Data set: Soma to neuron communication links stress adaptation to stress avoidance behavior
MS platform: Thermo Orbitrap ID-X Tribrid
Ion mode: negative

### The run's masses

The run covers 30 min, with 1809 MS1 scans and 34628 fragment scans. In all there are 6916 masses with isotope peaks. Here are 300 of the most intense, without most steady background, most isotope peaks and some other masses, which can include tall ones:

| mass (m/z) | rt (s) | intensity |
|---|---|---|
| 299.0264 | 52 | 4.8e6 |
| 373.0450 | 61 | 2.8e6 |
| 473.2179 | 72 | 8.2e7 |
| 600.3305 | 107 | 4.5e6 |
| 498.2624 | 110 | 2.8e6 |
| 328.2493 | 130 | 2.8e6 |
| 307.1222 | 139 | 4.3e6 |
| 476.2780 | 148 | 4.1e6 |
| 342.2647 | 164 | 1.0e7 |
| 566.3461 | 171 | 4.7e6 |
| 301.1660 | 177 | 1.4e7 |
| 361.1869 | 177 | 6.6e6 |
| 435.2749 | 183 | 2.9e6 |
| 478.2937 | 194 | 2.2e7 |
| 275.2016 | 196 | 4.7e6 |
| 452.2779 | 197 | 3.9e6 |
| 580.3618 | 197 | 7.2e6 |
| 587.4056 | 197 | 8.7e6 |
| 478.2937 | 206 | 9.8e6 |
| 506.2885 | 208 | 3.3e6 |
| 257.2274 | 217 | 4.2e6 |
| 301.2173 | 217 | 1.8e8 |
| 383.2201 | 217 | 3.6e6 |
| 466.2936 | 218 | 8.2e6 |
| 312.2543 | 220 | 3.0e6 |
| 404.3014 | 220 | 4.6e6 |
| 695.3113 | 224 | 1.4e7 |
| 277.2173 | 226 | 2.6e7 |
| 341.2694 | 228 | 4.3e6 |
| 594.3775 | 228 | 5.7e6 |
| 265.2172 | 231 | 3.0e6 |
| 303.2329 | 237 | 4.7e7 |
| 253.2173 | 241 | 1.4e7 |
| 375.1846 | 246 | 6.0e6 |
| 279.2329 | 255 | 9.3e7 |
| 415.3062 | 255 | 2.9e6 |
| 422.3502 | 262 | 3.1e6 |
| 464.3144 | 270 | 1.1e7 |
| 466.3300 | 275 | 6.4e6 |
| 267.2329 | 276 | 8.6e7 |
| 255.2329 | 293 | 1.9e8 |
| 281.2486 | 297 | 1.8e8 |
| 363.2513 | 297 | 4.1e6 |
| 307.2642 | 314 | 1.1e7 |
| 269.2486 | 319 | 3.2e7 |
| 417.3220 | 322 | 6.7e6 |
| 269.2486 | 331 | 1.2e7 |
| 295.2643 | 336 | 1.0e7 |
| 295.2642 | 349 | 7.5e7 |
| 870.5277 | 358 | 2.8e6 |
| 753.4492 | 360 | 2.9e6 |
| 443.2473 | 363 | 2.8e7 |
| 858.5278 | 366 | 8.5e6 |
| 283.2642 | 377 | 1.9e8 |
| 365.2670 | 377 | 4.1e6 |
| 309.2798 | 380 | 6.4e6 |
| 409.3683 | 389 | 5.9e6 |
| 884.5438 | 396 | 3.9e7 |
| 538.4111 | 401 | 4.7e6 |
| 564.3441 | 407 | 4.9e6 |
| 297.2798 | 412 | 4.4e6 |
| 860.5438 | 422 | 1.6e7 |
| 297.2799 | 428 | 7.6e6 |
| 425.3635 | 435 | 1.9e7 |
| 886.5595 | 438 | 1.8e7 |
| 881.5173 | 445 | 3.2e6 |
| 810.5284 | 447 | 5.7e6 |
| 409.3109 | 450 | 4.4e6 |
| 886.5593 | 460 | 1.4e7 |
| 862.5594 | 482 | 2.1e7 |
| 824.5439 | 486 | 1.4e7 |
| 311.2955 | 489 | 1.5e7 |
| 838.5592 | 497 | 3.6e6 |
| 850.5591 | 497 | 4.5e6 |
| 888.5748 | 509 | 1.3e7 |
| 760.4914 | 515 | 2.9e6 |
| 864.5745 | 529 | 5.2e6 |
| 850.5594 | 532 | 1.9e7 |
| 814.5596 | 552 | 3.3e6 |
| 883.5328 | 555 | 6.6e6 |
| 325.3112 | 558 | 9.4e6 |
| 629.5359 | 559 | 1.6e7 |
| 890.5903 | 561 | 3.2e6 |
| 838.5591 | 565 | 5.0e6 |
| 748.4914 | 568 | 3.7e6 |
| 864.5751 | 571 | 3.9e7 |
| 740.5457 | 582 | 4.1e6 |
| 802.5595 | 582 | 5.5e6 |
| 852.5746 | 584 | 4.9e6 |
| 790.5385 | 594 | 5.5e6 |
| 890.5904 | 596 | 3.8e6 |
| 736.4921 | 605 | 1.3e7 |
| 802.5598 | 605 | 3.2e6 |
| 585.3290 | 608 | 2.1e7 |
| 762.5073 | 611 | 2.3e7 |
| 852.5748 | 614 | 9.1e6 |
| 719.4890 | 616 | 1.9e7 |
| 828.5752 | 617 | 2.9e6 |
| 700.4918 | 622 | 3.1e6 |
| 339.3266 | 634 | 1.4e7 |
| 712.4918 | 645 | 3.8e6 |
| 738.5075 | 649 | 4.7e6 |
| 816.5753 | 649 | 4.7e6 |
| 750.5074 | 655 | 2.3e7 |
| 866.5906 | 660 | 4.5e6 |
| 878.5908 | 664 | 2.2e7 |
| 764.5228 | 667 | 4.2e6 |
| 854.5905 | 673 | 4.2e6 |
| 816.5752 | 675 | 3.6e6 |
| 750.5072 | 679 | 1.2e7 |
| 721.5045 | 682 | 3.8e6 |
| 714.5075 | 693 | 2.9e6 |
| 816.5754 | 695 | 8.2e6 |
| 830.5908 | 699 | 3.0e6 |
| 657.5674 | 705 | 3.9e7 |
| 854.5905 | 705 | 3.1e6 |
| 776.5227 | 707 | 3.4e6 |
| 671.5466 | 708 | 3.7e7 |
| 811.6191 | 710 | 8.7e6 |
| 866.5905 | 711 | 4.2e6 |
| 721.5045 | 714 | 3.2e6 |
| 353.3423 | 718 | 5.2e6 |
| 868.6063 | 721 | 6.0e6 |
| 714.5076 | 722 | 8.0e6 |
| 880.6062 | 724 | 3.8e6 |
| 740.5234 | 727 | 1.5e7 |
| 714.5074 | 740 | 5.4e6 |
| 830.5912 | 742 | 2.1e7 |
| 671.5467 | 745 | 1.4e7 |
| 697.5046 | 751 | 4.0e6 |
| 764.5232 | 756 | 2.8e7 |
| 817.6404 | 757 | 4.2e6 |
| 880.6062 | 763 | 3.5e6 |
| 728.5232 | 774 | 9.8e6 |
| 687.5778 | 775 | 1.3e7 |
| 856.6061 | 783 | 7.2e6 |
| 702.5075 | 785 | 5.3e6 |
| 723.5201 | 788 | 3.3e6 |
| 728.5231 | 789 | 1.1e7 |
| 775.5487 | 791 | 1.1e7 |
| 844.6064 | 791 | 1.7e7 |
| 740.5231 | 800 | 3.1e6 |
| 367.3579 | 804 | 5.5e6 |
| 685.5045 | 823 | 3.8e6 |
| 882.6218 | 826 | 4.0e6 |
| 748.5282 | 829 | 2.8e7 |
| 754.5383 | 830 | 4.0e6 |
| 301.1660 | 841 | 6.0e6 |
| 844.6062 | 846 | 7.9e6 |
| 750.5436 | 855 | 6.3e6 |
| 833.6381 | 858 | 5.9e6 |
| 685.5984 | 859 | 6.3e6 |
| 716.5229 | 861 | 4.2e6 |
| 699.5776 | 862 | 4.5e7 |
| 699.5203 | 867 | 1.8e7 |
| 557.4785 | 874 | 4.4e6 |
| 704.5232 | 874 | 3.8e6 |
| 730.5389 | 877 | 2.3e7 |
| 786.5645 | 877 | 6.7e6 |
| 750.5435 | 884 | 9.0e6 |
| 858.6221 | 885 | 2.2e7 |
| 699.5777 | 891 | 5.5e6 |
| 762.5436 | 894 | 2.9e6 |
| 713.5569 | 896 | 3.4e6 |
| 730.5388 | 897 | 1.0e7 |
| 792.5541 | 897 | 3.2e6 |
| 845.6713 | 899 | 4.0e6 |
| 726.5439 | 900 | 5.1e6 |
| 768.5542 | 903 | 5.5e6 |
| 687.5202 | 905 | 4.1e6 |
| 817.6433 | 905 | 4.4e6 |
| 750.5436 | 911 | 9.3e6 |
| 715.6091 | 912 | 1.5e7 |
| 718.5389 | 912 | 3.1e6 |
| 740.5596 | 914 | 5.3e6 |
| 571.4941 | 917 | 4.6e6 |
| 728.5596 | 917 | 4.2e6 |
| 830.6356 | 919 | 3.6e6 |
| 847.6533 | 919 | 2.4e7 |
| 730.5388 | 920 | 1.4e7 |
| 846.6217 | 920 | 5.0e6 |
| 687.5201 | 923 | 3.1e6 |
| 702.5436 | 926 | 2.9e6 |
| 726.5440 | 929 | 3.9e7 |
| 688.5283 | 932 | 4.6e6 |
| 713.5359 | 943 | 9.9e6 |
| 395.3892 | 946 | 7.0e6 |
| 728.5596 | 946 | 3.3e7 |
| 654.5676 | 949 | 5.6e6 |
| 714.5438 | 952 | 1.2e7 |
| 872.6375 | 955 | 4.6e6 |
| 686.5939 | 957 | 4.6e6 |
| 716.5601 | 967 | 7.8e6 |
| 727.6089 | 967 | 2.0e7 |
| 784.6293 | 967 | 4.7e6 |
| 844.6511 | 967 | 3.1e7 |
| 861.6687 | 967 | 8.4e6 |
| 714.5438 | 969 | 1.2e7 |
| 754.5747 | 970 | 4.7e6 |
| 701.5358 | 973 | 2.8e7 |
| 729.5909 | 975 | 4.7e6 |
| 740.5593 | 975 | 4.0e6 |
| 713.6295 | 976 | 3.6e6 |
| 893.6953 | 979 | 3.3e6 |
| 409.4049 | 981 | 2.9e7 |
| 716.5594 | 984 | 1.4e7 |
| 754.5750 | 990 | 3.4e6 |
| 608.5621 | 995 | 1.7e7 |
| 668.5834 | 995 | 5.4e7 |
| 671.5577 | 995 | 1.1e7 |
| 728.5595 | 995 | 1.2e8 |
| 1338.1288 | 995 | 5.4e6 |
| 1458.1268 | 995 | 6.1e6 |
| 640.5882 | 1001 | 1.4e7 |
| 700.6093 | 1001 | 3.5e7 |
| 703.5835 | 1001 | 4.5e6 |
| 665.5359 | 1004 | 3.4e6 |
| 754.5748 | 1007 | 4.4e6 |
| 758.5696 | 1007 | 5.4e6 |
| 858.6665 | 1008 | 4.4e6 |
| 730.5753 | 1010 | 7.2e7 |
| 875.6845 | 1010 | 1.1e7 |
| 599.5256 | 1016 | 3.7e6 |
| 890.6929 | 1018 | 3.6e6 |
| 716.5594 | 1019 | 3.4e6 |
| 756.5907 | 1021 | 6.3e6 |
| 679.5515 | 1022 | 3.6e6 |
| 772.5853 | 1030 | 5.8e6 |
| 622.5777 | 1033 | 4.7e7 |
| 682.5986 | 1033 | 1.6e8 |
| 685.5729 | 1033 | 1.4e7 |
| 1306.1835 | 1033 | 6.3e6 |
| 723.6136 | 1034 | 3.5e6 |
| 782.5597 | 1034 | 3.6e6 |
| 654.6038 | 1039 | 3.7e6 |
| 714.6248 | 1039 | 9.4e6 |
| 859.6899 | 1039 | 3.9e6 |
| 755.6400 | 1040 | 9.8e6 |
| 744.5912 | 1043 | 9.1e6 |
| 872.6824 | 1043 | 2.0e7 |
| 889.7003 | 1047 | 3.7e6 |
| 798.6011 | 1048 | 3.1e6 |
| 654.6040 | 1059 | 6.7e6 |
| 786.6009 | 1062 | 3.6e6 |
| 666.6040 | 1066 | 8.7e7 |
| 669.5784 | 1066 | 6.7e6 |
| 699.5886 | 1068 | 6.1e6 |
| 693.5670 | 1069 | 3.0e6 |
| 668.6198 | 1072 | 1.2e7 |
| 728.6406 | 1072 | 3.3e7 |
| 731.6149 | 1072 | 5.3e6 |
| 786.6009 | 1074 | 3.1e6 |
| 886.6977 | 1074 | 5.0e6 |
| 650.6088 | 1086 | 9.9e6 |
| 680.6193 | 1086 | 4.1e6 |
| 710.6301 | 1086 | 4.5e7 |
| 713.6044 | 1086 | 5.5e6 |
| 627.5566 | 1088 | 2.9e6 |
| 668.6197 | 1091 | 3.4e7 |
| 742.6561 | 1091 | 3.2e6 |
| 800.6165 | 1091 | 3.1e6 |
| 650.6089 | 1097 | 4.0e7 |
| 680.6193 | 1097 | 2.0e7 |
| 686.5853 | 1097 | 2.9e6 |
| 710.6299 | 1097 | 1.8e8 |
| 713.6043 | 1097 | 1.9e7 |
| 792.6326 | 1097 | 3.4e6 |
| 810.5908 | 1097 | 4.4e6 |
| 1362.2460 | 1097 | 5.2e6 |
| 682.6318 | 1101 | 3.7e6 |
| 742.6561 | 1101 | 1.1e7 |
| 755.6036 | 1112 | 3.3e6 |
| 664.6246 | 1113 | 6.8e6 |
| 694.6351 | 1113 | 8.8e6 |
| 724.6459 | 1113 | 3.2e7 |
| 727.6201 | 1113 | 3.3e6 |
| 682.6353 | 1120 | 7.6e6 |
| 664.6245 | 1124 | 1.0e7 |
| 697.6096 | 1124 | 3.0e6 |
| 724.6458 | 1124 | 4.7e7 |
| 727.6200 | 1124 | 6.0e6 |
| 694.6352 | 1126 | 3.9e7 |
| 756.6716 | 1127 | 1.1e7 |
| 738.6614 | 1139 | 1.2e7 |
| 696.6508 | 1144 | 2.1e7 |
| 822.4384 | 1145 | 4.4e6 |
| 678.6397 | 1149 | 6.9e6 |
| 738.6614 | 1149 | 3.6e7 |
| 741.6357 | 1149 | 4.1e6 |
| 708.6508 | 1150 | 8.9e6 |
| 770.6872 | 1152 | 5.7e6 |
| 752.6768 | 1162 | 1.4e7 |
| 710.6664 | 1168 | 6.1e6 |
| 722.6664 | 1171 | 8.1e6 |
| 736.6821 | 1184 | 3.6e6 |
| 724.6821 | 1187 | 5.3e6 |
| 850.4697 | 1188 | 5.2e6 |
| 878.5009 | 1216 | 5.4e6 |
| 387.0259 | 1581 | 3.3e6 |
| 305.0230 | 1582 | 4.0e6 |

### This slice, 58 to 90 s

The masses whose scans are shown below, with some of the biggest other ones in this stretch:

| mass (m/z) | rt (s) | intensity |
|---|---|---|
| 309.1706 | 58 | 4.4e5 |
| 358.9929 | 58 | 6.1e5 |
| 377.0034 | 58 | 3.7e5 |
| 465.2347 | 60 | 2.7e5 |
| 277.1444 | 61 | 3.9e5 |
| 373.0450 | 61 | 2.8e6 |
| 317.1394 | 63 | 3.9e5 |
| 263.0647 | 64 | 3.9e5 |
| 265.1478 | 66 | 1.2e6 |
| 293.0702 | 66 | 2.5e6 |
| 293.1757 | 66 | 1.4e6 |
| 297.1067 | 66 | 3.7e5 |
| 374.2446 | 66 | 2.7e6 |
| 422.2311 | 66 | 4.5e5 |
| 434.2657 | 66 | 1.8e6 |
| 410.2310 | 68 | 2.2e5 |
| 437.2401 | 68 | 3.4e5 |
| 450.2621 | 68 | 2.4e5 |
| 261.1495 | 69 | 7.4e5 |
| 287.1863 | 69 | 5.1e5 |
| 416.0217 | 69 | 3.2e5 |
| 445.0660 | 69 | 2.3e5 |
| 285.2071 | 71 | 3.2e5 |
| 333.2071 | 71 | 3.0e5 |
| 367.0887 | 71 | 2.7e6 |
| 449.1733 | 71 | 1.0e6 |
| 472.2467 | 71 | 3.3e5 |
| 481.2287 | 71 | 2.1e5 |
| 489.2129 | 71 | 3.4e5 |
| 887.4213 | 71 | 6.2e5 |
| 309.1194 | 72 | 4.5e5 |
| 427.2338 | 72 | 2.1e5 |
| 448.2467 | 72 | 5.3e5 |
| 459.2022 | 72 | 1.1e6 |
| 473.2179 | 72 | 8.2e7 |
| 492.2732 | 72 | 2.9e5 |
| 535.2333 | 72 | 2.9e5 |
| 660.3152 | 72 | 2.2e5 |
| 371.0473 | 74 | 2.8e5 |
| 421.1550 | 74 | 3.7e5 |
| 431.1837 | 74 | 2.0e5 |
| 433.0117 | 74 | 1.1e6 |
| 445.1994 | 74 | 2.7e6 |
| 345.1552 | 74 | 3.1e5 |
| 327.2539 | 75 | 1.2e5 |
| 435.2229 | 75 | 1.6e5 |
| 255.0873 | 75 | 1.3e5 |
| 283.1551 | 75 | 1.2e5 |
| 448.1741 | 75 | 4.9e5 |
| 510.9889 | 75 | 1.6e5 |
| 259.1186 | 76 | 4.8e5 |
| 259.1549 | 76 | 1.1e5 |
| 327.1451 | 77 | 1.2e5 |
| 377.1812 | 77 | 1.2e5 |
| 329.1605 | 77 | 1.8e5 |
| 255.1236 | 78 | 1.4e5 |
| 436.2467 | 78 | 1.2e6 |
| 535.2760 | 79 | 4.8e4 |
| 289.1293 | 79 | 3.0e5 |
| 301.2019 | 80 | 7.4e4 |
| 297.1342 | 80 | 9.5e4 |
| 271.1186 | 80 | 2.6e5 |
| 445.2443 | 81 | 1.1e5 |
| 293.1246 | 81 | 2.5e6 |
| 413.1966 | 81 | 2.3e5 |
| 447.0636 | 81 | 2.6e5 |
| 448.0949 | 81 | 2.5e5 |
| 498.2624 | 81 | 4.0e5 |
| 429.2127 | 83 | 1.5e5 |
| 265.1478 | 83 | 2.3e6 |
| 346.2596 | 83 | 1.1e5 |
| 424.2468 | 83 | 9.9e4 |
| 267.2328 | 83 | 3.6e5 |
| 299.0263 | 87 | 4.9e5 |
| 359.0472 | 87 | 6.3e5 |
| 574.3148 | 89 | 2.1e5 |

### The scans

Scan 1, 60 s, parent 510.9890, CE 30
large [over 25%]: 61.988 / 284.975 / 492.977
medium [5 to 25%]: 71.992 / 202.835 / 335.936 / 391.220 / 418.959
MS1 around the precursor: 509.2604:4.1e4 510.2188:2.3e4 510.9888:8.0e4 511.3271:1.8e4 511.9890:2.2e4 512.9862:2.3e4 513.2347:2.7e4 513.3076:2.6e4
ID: Likely inorganic or metal-containing ion. (p = 0.80)

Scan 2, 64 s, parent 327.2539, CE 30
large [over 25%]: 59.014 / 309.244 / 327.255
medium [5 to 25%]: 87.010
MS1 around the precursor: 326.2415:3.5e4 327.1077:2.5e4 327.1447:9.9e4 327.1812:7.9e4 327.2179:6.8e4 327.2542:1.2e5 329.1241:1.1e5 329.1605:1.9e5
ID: Composition C19H35O4-; not identified further. (p = 0.99)

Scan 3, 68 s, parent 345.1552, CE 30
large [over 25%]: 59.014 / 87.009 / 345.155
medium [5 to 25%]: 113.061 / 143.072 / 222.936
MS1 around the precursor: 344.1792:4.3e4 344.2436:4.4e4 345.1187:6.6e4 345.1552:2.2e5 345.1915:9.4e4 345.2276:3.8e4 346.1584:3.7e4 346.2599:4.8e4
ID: Composition C16H25O8-; not identified further. (p = 0.97)

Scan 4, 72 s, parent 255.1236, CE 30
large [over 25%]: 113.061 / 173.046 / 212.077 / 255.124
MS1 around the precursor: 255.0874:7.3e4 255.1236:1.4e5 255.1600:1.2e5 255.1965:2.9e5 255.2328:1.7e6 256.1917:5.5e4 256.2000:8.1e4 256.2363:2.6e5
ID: Composition C13H19O5-; not identified further. (p = 0.92)

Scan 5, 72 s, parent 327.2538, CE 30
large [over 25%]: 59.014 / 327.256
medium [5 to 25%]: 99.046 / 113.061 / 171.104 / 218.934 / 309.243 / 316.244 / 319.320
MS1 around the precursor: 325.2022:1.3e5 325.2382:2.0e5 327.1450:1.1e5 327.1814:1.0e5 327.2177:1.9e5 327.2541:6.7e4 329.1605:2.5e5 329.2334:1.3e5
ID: Losses from the precursor: H2O to 309.243. Candidate ion formulas, none certain: C19H35O4-, score 0.93. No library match. The spectrum may be mixed.

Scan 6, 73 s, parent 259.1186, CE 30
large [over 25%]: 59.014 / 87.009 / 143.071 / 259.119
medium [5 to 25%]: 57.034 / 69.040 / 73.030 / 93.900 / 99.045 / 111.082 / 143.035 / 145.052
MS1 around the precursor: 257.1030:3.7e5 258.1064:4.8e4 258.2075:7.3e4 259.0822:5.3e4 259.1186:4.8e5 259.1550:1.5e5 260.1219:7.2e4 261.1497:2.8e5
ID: Composition C12H19O6-; not identified further. (p = 1.00)

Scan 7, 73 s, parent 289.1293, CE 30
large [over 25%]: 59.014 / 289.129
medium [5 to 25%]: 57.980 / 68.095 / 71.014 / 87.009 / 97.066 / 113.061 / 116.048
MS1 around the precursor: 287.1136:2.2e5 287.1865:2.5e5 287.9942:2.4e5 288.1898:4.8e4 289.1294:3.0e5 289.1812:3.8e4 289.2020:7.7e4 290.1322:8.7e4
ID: Best ion formula, uncertain: C13H21O7-. (p = 0.80)

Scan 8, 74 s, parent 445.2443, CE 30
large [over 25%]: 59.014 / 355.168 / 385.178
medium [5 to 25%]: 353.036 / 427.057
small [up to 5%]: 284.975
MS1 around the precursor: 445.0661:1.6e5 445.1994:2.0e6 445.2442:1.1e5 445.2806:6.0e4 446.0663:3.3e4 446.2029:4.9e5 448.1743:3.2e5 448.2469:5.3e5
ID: Best ion formula, uncertain: C22H37O9-. This ion alone may not settle the call. (p = 0.75) The spectrum may be mixed.

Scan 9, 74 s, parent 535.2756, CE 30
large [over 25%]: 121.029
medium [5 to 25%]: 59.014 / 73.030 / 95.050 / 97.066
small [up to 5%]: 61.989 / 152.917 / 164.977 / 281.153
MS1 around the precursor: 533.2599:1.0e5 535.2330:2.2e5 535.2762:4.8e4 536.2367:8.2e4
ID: No formula scored well. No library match. The spectrum may be mixed.

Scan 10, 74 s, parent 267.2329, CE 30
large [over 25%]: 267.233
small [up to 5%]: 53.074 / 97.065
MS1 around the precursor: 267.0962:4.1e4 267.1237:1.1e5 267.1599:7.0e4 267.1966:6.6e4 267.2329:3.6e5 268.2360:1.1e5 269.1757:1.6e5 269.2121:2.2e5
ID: Tentatively the lipid FA 17:1 (C17H32O2, [M-H]-). This scan alone may not settle the call. (p = 0.53)

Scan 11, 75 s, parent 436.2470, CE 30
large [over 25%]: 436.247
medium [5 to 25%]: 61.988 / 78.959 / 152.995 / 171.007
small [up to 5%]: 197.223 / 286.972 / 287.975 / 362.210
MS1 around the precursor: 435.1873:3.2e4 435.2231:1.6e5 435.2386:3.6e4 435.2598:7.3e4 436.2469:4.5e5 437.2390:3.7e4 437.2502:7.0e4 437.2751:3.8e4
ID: Best ion formula, uncertain: C20H39NO7P-. (p = 0.73) Likely class: Glycerophospholipids.

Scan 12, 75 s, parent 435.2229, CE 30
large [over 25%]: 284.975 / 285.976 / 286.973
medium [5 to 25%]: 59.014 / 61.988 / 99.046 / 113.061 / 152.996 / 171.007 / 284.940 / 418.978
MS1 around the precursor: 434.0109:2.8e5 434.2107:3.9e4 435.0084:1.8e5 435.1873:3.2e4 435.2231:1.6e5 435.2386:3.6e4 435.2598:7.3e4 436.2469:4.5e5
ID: Best ion formula, uncertain: C20H35O10-. This scan alone may not settle the call. Some main peaks are unassigned, so the spectrum may be mixed. The spectrum may be mixed.

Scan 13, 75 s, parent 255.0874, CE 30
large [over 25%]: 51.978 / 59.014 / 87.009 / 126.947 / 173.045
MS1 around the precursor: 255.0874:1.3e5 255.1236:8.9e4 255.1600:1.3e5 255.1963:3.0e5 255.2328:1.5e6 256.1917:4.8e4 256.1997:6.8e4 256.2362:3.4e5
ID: Composition C12H15O6-; not identified further. (p = 0.90)

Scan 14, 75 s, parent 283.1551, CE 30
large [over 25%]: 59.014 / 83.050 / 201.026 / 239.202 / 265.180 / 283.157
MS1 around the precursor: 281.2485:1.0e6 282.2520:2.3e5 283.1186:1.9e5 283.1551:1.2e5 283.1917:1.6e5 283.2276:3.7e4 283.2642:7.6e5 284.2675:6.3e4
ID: Composition C15H23O5-; not identified further. This scan alone may not settle the call. The spectrum may be mixed.

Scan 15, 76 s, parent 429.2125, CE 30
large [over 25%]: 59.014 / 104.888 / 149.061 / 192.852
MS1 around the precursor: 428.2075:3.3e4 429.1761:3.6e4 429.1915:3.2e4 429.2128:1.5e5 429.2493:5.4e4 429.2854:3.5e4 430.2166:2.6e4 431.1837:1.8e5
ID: Best ion formula, uncertain: C21H33O9-. (p = 0.62) The spectrum may be mixed.

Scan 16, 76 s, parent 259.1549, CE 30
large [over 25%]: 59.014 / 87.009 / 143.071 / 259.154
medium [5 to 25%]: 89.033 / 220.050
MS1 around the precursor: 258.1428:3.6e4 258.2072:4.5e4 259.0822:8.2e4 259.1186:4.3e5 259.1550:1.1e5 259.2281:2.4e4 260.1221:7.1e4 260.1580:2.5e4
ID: Ion C13H23O5-, likely [M-H]- of C13H24O5; structure open. (p = 0.74) The spectrum may be mixed.

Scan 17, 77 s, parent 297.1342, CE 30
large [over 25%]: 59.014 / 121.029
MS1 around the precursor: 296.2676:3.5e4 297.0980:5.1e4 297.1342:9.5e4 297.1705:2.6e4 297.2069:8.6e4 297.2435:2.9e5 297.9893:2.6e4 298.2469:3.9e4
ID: Best ion formula, uncertain: C15H21O6-. This scan alone may not settle the call. (p = 0.89) The spectrum may be mixed.

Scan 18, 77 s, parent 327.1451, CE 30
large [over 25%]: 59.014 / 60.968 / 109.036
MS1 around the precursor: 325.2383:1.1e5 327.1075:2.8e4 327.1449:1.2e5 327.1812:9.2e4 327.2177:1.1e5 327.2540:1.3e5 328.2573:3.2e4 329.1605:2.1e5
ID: Composition C16H23O7-; not identified further. This scan alone may not settle the call. (p = 0.95) The spectrum may be mixed.

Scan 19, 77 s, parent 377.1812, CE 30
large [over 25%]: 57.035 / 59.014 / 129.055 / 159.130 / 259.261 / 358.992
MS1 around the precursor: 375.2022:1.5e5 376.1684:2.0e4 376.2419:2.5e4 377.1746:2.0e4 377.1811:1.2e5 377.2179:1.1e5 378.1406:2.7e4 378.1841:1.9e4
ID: Best ion formula, uncertain: C17H29O9-. (p = 0.64) The spectrum may be mixed.

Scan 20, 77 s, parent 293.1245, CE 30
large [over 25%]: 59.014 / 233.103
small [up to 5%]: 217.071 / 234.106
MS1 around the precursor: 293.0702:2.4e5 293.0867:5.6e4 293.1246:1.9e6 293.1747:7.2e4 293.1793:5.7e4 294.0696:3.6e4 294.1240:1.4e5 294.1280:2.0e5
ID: Losses from the precursor: C2H4O2 to 233.103. Best ion formula, uncertain: C12H21O8-. This ion alone may not settle the call. (p = 0.74)

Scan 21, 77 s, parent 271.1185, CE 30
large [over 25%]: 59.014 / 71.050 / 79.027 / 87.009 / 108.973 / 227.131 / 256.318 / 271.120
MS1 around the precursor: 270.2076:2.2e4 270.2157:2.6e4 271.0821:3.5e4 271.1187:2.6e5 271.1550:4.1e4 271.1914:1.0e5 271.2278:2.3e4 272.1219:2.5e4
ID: Composition C13H19O6-; not identified further. This scan alone may not settle the call.

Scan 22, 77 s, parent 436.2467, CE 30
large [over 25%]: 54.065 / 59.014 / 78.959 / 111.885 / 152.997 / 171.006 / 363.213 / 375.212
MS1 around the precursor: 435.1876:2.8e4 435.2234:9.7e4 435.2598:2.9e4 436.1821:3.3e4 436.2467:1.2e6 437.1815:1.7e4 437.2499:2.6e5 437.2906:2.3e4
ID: Best ion formula, uncertain: C20H39NO7P-. This scan alone may not settle the call. (p = 0.72).
Chance of each structure for C20H40NO7P [M-H]-: CCCCCC=CCCCCCCCC(=O)NCCOP(=O)(O)OCC(O)CO (in silico): 0.10; something else: 0.90

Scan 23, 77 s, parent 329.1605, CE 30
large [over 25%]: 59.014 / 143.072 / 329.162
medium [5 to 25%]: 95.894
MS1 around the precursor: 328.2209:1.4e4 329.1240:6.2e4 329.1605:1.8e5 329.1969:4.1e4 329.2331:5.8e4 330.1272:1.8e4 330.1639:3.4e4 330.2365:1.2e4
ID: Best ion formula, uncertain: C16H25O7-. (p = 0.68)

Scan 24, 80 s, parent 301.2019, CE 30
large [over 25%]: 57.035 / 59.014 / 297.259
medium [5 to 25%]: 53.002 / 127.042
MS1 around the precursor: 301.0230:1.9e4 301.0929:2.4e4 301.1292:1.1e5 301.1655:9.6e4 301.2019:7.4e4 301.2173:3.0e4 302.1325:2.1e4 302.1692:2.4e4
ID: Composition C16H29O5-; not identified further. (p = 0.95)

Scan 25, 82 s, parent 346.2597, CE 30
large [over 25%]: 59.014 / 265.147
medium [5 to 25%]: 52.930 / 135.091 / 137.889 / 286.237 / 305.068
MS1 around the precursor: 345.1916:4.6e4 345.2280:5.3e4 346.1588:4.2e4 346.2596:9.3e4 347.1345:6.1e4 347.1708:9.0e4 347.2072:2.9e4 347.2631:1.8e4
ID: Composition C18H36NO5-; not identified further. (p = 1.00)

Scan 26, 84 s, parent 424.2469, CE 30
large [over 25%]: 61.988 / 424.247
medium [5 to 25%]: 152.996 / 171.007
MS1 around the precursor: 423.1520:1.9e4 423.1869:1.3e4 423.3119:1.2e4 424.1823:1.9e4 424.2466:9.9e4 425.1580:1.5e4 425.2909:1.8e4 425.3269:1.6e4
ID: Best ion formula, uncertain: C19H39NO7P-. (p = 0.67)

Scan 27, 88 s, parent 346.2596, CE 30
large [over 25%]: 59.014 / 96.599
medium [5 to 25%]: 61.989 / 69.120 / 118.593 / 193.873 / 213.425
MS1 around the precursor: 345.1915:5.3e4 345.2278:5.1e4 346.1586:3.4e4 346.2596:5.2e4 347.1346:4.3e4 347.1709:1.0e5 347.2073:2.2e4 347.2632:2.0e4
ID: Composition C18H36NO5-; not identified further. (p = 0.98) The spectrum may be mixed.

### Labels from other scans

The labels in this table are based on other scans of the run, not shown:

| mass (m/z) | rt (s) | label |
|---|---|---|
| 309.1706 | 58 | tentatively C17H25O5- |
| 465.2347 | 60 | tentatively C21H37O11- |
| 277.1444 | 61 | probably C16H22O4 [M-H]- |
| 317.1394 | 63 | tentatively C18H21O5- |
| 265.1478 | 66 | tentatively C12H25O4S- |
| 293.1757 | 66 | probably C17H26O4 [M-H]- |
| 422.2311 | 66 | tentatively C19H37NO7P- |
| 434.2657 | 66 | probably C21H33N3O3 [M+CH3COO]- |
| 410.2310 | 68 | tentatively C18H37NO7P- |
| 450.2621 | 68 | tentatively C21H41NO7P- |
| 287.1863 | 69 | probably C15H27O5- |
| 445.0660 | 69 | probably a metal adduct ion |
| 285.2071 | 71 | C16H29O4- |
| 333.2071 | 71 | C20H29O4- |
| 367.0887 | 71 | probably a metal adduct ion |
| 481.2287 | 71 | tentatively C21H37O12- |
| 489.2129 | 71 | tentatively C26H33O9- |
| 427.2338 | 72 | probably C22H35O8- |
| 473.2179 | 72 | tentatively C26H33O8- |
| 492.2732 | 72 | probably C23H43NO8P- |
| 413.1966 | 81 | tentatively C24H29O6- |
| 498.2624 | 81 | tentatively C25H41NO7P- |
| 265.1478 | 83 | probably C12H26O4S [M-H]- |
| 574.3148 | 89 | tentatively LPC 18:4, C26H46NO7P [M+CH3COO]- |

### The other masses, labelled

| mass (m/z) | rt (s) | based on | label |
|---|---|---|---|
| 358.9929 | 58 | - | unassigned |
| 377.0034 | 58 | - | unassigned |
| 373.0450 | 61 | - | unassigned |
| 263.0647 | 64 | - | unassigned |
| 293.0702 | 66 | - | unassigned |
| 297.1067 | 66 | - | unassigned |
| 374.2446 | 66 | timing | probably [M-H]- of the molecule that gives 434.2657 (C21H33N3O3) |
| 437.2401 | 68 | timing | probably [M+NO3]- of the molecule that gives 434.2657 (C21H33N3O3) |
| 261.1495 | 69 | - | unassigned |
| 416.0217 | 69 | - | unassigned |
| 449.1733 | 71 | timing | probably [M+Cl]- of the molecule that gives 473.2179 (tentatively C24H30O6) |
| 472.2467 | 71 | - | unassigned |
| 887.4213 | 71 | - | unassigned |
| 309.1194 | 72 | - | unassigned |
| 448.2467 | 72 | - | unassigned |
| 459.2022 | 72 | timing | probably [M+HCOO]- of the molecule that gives 473.2179 (tentatively C24H30O6) |
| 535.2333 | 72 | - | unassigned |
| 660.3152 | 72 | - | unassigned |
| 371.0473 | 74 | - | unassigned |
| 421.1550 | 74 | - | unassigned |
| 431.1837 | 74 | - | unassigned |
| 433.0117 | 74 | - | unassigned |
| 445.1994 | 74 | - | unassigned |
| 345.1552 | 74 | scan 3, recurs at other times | C16H25O8- (perhaps background, or a peak's tail) |
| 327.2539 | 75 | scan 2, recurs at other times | C19H35O4- (perhaps background, or a peak's tail) |
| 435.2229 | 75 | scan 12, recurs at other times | tentatively C20H35O10- (the spectrum may be mixed) (perhaps background, or a peak's tail) |
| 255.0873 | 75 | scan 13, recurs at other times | C12H15O6- (perhaps background, or a peak's tail) |
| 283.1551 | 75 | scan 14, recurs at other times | probably C15H23O5- (the spectrum may be mixed) (perhaps background, or a peak's tail) |
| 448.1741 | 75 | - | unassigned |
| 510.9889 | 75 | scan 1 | probably an inorganic or metal-containing ion |
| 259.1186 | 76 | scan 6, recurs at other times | C12H19O6- (perhaps background, or a peak's tail) |
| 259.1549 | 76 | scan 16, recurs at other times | probably C13H24O5 [M-H]- (the spectrum may be mixed) (perhaps background, or a peak's tail) |
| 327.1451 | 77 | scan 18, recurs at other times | probably C16H23O7- (the spectrum may be mixed) (perhaps background, or a peak's tail) |
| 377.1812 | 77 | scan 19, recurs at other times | tentatively C17H29O9- (the spectrum may be mixed) (perhaps background, or a peak's tail) |
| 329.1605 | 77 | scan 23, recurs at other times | tentatively C16H25O7- (perhaps background, or a peak's tail) |
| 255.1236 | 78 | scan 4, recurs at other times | C13H19O5- (perhaps background, or a peak's tail) |
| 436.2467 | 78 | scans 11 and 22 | tentatively C20H39NO7P- |
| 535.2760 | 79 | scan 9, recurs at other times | unassigned (perhaps background, or a peak's tail) |
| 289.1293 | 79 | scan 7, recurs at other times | tentatively C13H21O7- (perhaps background, or a peak's tail) |
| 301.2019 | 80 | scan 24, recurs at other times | C16H29O5- (perhaps background, or a peak's tail) |
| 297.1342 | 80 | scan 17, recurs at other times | tentatively C15H21O6- (the spectrum may be mixed) (perhaps background, or a peak's tail) |
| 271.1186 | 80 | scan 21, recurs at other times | probably C13H19O6- (perhaps background, or a peak's tail) |
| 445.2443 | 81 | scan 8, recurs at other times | tentatively C22H37O9- (the spectrum may be mixed) (perhaps background, or a peak's tail) |
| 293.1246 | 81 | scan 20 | tentatively C12H21O8- |
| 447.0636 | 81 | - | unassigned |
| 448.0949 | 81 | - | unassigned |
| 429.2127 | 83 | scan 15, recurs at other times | tentatively C21H33O9- (the spectrum may be mixed) (perhaps background, or a peak's tail) |
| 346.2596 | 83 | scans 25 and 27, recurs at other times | C18H36NO5- (perhaps background, or a peak's tail) |
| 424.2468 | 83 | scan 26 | tentatively C19H39NO7P- |
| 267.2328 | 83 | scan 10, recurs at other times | tentatively FA 17:1, C17H32O2 [M-H]- (perhaps background, or a peak's tail) |
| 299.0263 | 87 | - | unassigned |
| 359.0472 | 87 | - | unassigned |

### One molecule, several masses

- At 66 s, 3 masses probably come from one molecule, C21H33N3O3: 434.2657 [M+CH3COO]-, 374.2446 [M-H]- and 437.2401 [M+NO3]-.
- At 72 s, 3 masses probably come from one molecule, C24H30O6: 473.2179 [M+CH3COO]-, 459.2022 [M+HCOO]- and 449.1733 [M+Cl]-.